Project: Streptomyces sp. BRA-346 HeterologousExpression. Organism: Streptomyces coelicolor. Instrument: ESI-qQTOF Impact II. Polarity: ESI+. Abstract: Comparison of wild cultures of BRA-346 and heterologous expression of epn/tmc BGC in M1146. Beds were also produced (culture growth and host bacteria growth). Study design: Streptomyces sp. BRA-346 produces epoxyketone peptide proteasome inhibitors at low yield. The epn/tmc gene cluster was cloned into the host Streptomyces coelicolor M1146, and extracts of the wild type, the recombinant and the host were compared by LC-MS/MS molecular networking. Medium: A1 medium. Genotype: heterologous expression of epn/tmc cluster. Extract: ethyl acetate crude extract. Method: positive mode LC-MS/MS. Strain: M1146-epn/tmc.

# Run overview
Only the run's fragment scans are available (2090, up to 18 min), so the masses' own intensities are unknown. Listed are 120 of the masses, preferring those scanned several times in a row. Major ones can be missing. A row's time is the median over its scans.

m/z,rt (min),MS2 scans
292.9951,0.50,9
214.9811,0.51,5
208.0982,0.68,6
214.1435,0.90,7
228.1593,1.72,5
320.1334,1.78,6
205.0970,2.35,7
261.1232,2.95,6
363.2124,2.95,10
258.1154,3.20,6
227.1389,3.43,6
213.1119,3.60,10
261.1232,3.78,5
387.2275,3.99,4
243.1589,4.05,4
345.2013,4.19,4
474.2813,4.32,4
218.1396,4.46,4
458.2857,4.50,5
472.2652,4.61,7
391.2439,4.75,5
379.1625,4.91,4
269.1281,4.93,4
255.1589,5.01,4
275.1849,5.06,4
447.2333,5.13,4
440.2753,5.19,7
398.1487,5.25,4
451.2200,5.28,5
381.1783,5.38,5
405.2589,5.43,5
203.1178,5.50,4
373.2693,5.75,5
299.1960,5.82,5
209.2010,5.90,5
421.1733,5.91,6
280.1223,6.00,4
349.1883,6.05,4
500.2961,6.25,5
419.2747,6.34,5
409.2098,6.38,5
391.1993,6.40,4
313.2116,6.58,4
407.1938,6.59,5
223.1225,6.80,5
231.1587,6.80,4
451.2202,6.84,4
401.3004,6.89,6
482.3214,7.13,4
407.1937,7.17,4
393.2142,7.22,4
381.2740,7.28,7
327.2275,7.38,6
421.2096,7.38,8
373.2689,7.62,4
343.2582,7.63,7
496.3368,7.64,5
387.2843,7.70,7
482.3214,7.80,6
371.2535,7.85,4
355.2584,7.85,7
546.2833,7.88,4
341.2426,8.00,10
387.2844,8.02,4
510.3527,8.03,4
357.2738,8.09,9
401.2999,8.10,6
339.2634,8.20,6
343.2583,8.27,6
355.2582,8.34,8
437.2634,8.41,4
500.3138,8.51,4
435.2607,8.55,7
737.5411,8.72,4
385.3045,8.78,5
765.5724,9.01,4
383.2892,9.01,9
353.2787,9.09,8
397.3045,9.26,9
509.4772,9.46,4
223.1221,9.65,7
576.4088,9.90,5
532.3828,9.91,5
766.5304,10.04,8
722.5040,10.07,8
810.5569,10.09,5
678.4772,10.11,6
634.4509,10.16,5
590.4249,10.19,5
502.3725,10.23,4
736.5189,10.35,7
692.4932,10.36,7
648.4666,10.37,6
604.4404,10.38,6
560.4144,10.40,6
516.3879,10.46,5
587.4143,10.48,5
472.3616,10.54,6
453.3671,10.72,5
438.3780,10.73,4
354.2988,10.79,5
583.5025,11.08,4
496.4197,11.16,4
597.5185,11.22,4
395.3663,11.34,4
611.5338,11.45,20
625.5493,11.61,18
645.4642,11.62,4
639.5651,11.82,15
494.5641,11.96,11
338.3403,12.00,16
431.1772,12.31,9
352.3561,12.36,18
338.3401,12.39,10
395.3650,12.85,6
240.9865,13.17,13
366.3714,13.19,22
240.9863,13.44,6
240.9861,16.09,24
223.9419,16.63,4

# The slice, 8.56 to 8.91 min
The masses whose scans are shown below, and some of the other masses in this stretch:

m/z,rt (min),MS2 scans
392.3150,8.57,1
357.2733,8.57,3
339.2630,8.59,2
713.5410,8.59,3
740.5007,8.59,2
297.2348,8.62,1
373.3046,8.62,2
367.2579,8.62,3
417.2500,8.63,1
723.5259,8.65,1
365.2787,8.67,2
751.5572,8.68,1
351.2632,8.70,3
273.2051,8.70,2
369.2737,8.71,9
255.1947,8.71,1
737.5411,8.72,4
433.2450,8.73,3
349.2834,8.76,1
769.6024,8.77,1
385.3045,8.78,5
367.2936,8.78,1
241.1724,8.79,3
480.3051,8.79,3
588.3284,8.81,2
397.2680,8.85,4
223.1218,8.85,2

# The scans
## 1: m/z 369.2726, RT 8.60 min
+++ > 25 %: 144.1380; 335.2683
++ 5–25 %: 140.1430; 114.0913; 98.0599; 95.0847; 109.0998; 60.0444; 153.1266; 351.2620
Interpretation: Best ion formula, uncertain: C20H37N2O4+. (p = 0.72).
Peaks: 60.0444 C2H6NO+; 95.0847 C7H11+; 98.0599 C5H8NO+; 109.0998 C8H13+; 114.0913 C6H12NO+; 140.1430 C9H18N+; 144.1380 C8H18NO+; 153.1266 C10H17O+; 351.2620 C20H35N2O3+ (loss of H2O)

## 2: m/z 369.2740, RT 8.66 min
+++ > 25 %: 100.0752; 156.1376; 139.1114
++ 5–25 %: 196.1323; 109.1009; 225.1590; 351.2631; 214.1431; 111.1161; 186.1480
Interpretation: Composition C20H37N2O4+; not identified further. (p = 0.97).
Peaks: 100.0752 C5H10NO+; 109.1009 C8H13+; 111.1161 C8H15+; 139.1114 C9H15O+; 156.1376 C9H18NO+; 186.1480 C10H20NO2+; 196.1323 C11H18NO2+; 214.1431 C11H20NO3+; 225.1590 C12H21N2O2+; 351.2631 C20H35N2O3+ (loss of H2O)

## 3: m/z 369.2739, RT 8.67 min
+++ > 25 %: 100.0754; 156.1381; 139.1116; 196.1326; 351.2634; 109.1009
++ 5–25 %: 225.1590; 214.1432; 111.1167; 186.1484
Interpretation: Composition C20H37N2O4+; not identified further. (p = 0.97).
Peaks: 100.0754 C5H10NO+; 109.1009 C8H13+; 111.1167 C8H15+; 139.1116 C9H15O+; 156.1381 C9H18NO+; 186.1484 C10H20NO2+; 196.1326 C11H18NO2+; 214.1432 C11H20NO3+; 225.1590 C12H21N2O2+; 351.2634 C20H35N2O3+ (loss of H2O)

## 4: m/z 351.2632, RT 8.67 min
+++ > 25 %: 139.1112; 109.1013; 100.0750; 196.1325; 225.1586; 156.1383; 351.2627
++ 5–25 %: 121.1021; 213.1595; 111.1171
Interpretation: Best ion formula, uncertain: C20H35N2O3+. Another ion of the same compound would help confirm this. (p = 0.61).
Peaks: 100.0750 C5H10NO+; 109.1013 C8H13+; 111.1171 C8H15+; 121.1021 C9H13+; 139.1112 C9H15O+; 156.1383 C9H18NO+; 196.1325 C11H18NO2+; 213.1595 C11H21N2O2+; 225.1586 C12H21N2O2+; 351.2627 precursor

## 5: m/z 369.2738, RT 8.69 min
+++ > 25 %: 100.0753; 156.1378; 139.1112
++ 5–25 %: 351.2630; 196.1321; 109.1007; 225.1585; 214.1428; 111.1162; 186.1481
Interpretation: Composition C20H37N2O4+; not identified further. (p = 0.97).
Peaks: 100.0753 C5H10NO+; 109.1007 C8H13+; 111.1162 C8H15+; 139.1112 C9H15O+; 156.1378 C9H18NO+; 186.1481 C10H20NO2+; 196.1321 C11H18NO2+; 214.1428 C11H20NO3+; 225.1585 C12H21N2O2+; 351.2630 C20H35N2O3+ (loss of H2O)

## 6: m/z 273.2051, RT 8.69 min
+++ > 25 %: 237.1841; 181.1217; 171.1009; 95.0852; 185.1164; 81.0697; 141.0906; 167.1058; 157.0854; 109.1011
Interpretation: Ion C15H29O4+, likely [M+H]+ of C15H28O4; structure open. (p = 0.91).
Peaks: 81.0697 C6H9+; 95.0852 C7H11+; 109.1011 C8H13+; 141.0906 C8H13O2+; 157.0854 C8H13O3+; 171.1009 C9H15O3+; 185.1164 C10H17O3+ (loss of C5H12O); 237.1841 C15H25O2+ (loss of 2 H2O)

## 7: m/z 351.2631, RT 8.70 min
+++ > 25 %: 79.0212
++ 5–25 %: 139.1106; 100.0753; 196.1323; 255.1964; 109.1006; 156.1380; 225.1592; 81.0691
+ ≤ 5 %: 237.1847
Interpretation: Composition C20H35N2O3+; not identified further. Another ion of the same compound would help confirm this. Some main peaks are unassigned, so the spectrum may be mixed.

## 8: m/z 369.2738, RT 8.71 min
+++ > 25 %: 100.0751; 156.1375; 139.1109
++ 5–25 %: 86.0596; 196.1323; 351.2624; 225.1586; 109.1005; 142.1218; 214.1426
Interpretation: Composition C20H37N2O4+; not identified further. (p = 0.95).
Peaks: 86.0596 C4H8NO+; 100.0751 C5H10NO+; 109.1005 C8H13+; 139.1109 C9H15O+; 142.1218 C8H16NO+; 156.1375 C9H18NO+; 196.1323 C11H18NO2+; 214.1426 C11H20NO3+; 225.1586 C12H21N2O2+; 351.2624 C20H35N2O3+ (loss of H2O)

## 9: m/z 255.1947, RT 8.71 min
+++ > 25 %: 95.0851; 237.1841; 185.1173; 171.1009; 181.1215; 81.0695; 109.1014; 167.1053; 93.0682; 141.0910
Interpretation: Elutes with scan 6, and together they fit one molecule, C15H28O4, as [M+H]+ there and [M+H-H2O]+ here. The ion is then C15H27O3+.
Peaks: 81.0695 C6H9+; 93.0682 C7H9+; 95.0851 C7H11+; 109.1014 C8H13+; 141.0910 C8H13O2+; 167.1053 C10H15O2+ (loss of C5H12O); 171.1009 C9H15O3+ (loss of C6H12); 181.1215 C11H17O2+ (loss of C4H10O); 185.1173 C10H17O3+ (loss of C5H10); 237.1841 C15H25O2+ (loss of H2O)

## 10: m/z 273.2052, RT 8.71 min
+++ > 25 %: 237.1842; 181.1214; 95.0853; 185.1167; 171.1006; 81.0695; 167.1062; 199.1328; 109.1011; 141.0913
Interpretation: Ion C15H29O4+, likely [M+H]+ of C15H28O4; structure open. (p = 0.91).
Peaks: 81.0695 C6H9+; 95.0853 C7H11+; 109.1011 C8H13+; 141.0913 C8H13O2+; 171.1006 C9H15O3+; 185.1167 C10H17O3+ (loss of C5H12O); 199.1328 C11H19O3+ (loss of C4H10O); 237.1842 C15H25O2+ (loss of 2 H2O)

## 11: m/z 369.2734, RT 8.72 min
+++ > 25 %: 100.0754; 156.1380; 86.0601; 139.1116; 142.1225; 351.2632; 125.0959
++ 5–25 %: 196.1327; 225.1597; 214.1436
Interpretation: Composition C20H37N2O4+; not identified further. (p = 0.95).
Peaks: 86.0601 C4H8NO+; 100.0754 C5H10NO+; 125.0959 C8H13O+; 139.1116 C9H15O+; 142.1225 C8H16NO+; 156.1380 C9H18NO+; 196.1327 C11H18NO2+; 214.1436 C11H20NO3+; 225.1597 C12H21N2O2+; 351.2632 C20H35N2O3+ (loss of H2O)

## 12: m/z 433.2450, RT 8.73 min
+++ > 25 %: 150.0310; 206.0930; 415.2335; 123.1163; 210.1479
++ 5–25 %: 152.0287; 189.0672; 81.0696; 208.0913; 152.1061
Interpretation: Mass differences fit H2O to 415.2335. Ranked ion formulas (unconfirmed): C22H33N4O5+, score 0.18. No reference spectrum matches.

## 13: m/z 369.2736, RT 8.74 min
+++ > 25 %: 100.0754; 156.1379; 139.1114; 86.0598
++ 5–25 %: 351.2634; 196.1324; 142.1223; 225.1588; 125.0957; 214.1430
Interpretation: Composition C20H37N2O4+; not identified further. (p = 0.95).
Peaks: 86.0598 C4H8NO+; 100.0754 C5H10NO+; 125.0957 C8H13O+; 139.1114 C9H15O+; 142.1223 C8H16NO+; 156.1379 C9H18NO+; 196.1324 C11H18NO2+; 214.1430 C11H20NO3+; 225.1588 C12H21N2O2+; 351.2634 C20H35N2O3+ (loss of H2O)

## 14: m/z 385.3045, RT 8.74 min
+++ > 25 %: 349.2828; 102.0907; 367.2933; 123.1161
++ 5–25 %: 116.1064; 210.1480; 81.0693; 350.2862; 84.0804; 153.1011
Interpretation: Composition C21H41N2O4+; not identified further. (p = 0.99).
Peaks: 81.0693 C6H9+; 84.0804 C5H10N+; 102.0907 C5H12NO+; 116.1064 C6H14NO+; 123.1161 C9H15+; 153.1011 C8H13N2O+; 210.1480 C12H20NO2+; 349.2828 C21H37N2O2+ (loss of 2 H2O); 367.2933 C21H39N2O3+ (loss of H2O)

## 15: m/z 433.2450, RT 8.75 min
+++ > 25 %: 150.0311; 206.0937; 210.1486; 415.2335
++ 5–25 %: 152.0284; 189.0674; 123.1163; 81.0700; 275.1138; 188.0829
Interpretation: Mass differences fit H2O to 415.2335. Low-mass fragments fit 81.0700 C6H9+. No formula scored well. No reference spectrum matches.

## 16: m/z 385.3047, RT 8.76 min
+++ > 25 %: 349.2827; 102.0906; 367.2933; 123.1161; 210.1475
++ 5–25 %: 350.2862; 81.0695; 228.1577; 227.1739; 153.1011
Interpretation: Composition C21H41N2O4+; not identified further. (p = 0.99).
Peaks: 81.0695 C6H9+; 102.0906 C5H12NO+; 123.1161 C9H15+; 153.1011 C8H13N2O+; 210.1475 C12H20NO2+; 227.1739 C12H23N2O2+; 228.1577 C12H22NO3+; 349.2827 C21H37N2O2+ (loss of 2 H2O); 367.2933 C21H39N2O3+ (loss of H2O)

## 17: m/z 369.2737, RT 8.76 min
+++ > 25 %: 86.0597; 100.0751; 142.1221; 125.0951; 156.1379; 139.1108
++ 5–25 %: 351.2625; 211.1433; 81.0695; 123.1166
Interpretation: Composition C20H37N2O4+; not identified further. (p = 0.95).
Peaks: 81.0695 C6H9+; 86.0597 C4H8NO+; 100.0751 C5H10NO+; 123.1166 C9H15+; 125.0951 C8H13O+; 139.1108 C9H15O+; 142.1221 C8H16NO+; 156.1379 C9H18NO+; 211.1433 C11H19N2O2+; 351.2625 C20H35N2O3+ (loss of H2O)

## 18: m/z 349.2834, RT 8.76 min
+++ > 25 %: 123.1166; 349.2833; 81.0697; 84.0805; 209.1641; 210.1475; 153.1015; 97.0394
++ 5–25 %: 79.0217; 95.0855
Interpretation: Ranked ion formulas (unconfirmed): C21H37N2O2+, score 0.69. Under C21H37N2O2+: peaks explained: 210.1475 C12H20NO2+, 209.1641 C12H21N2O+, 153.1015 C8H13N2O+, 123.1166 C9H15+, 97.0394 C4H5N2O+, 95.0855 C7H11+, 84.0805 C5H10N+, 81.0697 C6H9+. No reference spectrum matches.

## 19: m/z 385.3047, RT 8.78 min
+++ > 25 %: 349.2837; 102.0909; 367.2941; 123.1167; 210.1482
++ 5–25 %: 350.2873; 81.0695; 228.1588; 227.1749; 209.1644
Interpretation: Composition C21H41N2O4+; not identified further. (p = 0.99).
Peaks: 81.0695 C6H9+; 102.0909 C5H12NO+; 123.1167 C9H15+; 209.1644 C12H21N2O+; 210.1482 C12H20NO2+; 227.1749 C12H23N2O2+; 228.1588 C12H22NO3+; 349.2837 C21H37N2O2+ (loss of 2 H2O); 367.2941 C21H39N2O3+ (loss of H2O)

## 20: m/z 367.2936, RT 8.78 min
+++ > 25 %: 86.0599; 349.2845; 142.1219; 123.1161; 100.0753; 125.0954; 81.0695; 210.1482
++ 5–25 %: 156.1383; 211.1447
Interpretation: Composition C21H39N2O3+; not identified further. Another ion of the same compound would help confirm this. (p = 0.90).
Peaks: 81.0695 C6H9+; 86.0599 C4H8NO+; 100.0753 C5H10NO+; 123.1161 C9H15+; 125.0954 C8H13O+; 142.1219 C8H16NO+; 156.1383 C9H18NO+; 210.1482 C12H20NO2+; 211.1447 C11H19N2O2+; 349.2845 C21H37N2O2+ (loss of H2O)

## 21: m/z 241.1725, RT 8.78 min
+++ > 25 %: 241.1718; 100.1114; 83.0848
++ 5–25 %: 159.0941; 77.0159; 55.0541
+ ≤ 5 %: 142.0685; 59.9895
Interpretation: N,N'-Dicyclohexylthiourea, C13H24N2S, [M+H]+, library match (level 2). SMILES S=C(NC1CCCCC1)NC1CCCCC1.
Peaks: 55.0541 C4H7+; 59.9895 CH2NS+; 83.0848 C6H11+ (piece *C1CCCCC1); 100.1114 C6H14N+ (piece *NC1CCCCC1); 142.0685 C7H12NS+ (piece *C(=S)NC1CCCCC1); 159.0941 C7H15N2S+ (piece *NC(=S)NC1CCCCC1); 241.1718 precursor

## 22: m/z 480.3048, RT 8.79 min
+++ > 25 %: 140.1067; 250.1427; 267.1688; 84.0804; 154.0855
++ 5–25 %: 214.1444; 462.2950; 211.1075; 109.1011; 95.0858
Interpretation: Mass differences fit H2O to 462.2950. Ranked ion formulas (unconfirmed): C23H47NO7P+, score 0.62; C25H42N3O6+, score 0.35. The first would be C23H46NO7P as [M+H]+. Under C23H47NO7P+: fragments: 462.2950 C23H45NO6P+, 250.1427 C14H20NO3+, 214.1444 C11H20NO3+, 211.1075 C8H20O4P+, 154.0855 C8H12NO2+, 140.1067 C8H14NO+, 109.1011 C8H13+, 95.0858 C7H11+, 84.0804 C5H10N+. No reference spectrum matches.

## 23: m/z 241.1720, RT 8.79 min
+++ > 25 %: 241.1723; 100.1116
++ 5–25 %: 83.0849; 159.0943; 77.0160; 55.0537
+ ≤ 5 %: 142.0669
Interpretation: C13H24N2S, seen as [M+H]+. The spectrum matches N,N'-Dicyclohexylthiourea, S=C(NC1CCCCC1)NC1CCCCC1 (MSI level 2).
Peaks: 55.0537 C4H7+; 83.0849 C6H11+ (piece *C1CCCCC1); 100.1116 C6H14N+ (piece *NC1CCCCC1); 159.0943 C7H15N2S+ (piece *NC(=S)NC1CCCCC1); 241.1723 precursor

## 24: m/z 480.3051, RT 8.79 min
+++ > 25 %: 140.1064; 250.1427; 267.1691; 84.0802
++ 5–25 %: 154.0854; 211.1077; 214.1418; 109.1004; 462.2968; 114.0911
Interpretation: Mass differences fit H2O to 462.2968. Ranked ion formulas (unconfirmed): C23H47NO7P+, score 0.69; C25H42N3O6+, score 0.23. The first would be C23H46NO7P as [M+H]+. Under C23H47NO7P+: peaks explained: 462.2968 C23H45NO6P+, 267.1691 C12H28O4P+, 250.1427 C14H20NO3+, 214.1418 C11H20NO3+, 211.1077 C8H20O4P+, 154.0854 C8H12NO2+, 140.1064 C8H14NO+, 114.0911 C6H12NO+, 109.1004 C8H13+, 84.0802 C5H10N+. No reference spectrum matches.

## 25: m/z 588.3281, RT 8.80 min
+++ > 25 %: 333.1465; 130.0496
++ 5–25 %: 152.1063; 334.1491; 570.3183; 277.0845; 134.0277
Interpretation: Ranked ion formulas (unconfirmed): C29H51NO9P+, score 0.58. The first would be C29H50NO9P as [M+H]+. Under C29H51NO9P+: assigned ions: 570.3183 C29H49NO8P+, 333.1465 C15H26O6P+, 152.1063 C9H14NO+, 130.0496 C5H8NO3+. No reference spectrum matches.

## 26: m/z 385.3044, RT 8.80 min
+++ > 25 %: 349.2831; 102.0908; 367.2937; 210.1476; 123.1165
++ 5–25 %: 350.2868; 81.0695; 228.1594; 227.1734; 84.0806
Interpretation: Composition C21H41N2O4+; not identified further. (p = 0.99).
Peaks: 81.0695 C6H9+; 84.0806 C5H10N+; 102.0908 C5H12NO+; 123.1165 C9H15+; 210.1476 C12H20NO2+; 227.1734 C12H23N2O2+; 228.1594 C12H22NO3+; 349.2831 C21H37N2O2+ (loss of 2 H2O); 367.2937 C21H39N2O3+ (loss of H2O)

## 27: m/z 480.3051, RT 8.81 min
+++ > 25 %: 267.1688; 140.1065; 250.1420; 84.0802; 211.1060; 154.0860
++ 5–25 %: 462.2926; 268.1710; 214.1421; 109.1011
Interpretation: Mass differences fit H2O to 462.2926. Low-mass fragments fit 109.1011 C8H13+, 84.0802 C5H10N+. Commonly read as 84.0802 (lysine or pipecolate immonium), though other structures fit. Ranked ion formulas (unconfirmed): C25H42N3O6+, score 0.46. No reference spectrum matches.

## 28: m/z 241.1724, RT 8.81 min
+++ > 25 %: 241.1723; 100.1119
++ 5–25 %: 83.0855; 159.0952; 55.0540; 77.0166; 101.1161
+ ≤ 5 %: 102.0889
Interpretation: Putatively N,N'-Dicyclohexylthiourea (C13H24N2S, [M+H]+): S=C(NC1CCCCC1)NC1CCCCC1.
Peaks: 55.0540 C4H7+; 83.0855 C6H11+ (piece *C1CCCCC1); 100.1119 C6H14N+ (piece *NC1CCCCC1); 159.0952 C7H15N2S+ (piece *NC(=S)NC1CCCCC1); 241.1723 precursor

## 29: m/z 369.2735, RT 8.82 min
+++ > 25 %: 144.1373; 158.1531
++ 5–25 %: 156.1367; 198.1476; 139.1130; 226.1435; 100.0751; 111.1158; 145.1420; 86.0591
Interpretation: Best ion formula, uncertain: C20H37N2O4+. (p = 0.83).
Peaks: 86.0591 C4H8NO+; 100.0751 C5H10NO+; 111.1158 C8H15+; 139.1130 C9H15O+; 144.1373 C8H18NO+; 156.1367 C9H18NO+; 158.1531 C9H20NO+; 198.1476 C11H20NO2+; 226.1435 C12H20NO3+

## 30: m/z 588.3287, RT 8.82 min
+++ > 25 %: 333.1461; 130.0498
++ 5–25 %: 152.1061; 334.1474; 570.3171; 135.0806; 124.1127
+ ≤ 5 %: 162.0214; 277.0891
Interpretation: Ranked ion formulas (unconfirmed): C29H51NO9P+, score 0.76; C31H51NNaO6S+, score 0.13. The first would be C29H50NO9P as [M+H]+. Under C29H51NO9P+: assigned ions: 570.3171 C29H49NO8P+, 333.1461 C15H26O6P+, 152.1061 C9H14NO+, 135.0806 C9H11O+, 130.0498 C5H8NO3+, 124.1127 C8H14N+. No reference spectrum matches.

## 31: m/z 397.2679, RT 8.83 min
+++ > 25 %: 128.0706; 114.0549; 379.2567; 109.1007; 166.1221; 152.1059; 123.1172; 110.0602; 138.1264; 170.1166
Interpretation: Ion C21H37N2O5+, likely [M+H]+ of C21H36N2O5; structure open. (p = 0.84).
Peaks: 109.1007 C8H13+; 110.0602 C6H8NO+; 114.0549 C5H8NO2+; 123.1172 C9H15+; 128.0706 C6H10NO2+; 138.1264 C9H16N+; 152.1059 C9H14NO+; 166.1221 C10H16NO+; 170.1166 C9H16NO2+; 379.2567 C21H35N2O4+ (loss of H2O)

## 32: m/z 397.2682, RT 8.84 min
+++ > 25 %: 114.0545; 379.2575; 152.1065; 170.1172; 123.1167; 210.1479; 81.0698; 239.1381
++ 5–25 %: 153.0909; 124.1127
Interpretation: Ion C21H37N2O5+, likely [M+H]+ of C21H36N2O5; structure open. (p = 0.87).
Peaks: 81.0698 C6H9+; 114.0545 C5H8NO2+; 123.1167 C9H15+; 124.1127 C8H14N+; 152.1065 C9H14NO+; 153.0909 C9H13O2+; 170.1172 C9H16NO2+; 210.1479 C12H20NO2+; 239.1381 C12H19N2O3+; 379.2575 C21H35N2O4+ (loss of H2O)

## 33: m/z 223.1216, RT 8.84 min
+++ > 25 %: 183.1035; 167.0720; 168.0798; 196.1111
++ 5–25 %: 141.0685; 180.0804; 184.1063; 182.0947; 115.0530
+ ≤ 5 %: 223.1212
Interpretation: Ion C15H15N2+, likely [M+H]+ of C15H14N2; structure open. (p = 0.97).
Peaks: 115.0530 C9H7+; 141.0685 C11H9+ (loss of C4H6N2); 168.0798 C12H10N+ (loss of C3H5N); 180.0804 C13H10N+ (loss of C2H5N); 182.0947 C13H12N+ (loss of C2H3N); 196.1111 C14H14N+ (loss of HCN); 223.1212 precursor

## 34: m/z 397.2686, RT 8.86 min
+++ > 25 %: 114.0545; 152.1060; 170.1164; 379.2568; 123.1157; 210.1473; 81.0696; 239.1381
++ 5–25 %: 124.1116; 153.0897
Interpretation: Ion C21H37N2O5+, likely [M+H]+ of C21H36N2O5; structure open. (p = 0.87).
Peaks: 81.0696 C6H9+; 114.0545 C5H8NO2+; 123.1157 C9H15+; 124.1116 C8H14N+; 152.1060 C9H14NO+; 153.0897 C9H13O2+; 170.1164 C9H16NO2+; 210.1473 C12H20NO2+; 239.1381 C12H19N2O3+; 379.2568 C21H35N2O4+ (loss of H2O)

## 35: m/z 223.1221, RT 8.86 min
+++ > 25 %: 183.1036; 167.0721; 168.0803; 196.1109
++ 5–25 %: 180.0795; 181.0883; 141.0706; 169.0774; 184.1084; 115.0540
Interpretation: Ion C15H15N2+, likely [M+H]+ of C15H14N2; structure open. (p = 0.97).
Peaks: 115.0540 C9H7+; 141.0706 C11H9+ (loss of C4H6N2); 168.0803 C12H10N+ (loss of C3H5N); 180.0795 C13H10N+ (loss of C2H5N); 196.1109 C14H14N+ (loss of HCN)

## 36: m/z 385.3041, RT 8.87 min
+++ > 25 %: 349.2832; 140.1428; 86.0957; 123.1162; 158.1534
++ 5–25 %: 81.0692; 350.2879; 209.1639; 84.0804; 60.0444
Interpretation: Ion C21H41N2O4+, likely [M+H]+ of C21H40N2O4; structure open. A better scan would help confirm this. (p = 0.89).
Peaks: 60.0444 C2H6NO+; 81.0692 C6H9+; 84.0804 C5H10N+; 86.0957 C5H12N+; 123.1162 C9H15+; 140.1428 C9H18N+; 158.1534 C9H20NO+; 209.1639 C12H21N2O+; 349.2832 C21H37N2O2+ (loss of 2 H2O)

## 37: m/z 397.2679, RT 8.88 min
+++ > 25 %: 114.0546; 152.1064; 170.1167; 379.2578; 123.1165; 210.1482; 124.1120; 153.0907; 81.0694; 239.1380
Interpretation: Ion C21H37N2O5+, likely [M+H]+ of C21H36N2O5; structure open. (p = 0.87).
Peaks: 81.0694 C6H9+; 114.0546 C5H8NO2+; 123.1165 C9H15+; 124.1120 C8H14N+; 152.1064 C9H14NO+; 153.0907 C9H13O2+; 170.1167 C9H16NO2+; 210.1482 C12H20NO2+; 239.1380 C12H19N2O3+; 379.2578 C21H35N2O4+ (loss of H2O)

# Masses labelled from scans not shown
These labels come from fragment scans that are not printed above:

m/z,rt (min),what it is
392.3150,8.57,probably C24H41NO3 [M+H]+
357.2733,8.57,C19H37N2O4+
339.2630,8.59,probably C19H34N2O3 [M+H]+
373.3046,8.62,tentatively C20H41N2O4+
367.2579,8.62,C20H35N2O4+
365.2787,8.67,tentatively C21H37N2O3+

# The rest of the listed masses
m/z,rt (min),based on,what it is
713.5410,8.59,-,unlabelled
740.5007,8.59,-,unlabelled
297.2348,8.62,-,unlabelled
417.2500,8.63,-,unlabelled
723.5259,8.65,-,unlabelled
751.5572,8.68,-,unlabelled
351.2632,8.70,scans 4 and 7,tentatively C20H35N2O3+
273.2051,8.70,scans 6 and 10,probably C15H28O4 [M+H]+
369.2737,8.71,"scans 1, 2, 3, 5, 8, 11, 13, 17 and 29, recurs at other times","tentatively C20H37N2O4+ (perhaps background, or a peak's tail)"
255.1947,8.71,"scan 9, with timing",probably [M+H-H2O]+ of the molecule that gives 273.2051 (C15H28O4)
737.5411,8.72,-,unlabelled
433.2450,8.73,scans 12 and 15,unlabelled
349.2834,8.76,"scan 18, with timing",probably [M+H-2H2O]+ of the molecule that gives 385.3045 (C21H40N2O4)
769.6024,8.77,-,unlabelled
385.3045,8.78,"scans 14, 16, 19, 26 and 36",probably C21H40N2O4 [M+H]+
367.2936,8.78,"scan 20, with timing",probably [M+H-H2O]+ of the molecule that gives 385.3045 (C21H40N2O4)
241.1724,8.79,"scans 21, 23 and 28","putatively N,N'-Dicyclohexylthiourea, C13H24N2S [M+H]+, usually a lab contaminant"
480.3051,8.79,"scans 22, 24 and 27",unlabelled
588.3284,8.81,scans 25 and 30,unlabelled
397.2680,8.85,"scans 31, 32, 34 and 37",probably C21H36N2O5 [M+H]+
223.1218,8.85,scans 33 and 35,probably C15H14N2 [M+H]+

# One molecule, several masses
- At 8.70 min, 2 masses probably come from one molecule, C15H28O4: 273.2051 [M+H]+ and 255.1947 [M+H-H2O]+.
- At 8.78 min, 3 masses probably come from one molecule, C21H40N2O4: 385.3045 [M+H]+, 367.2936 [M+H-H2O]+ and 349.2834 [M+H-2H2O]+.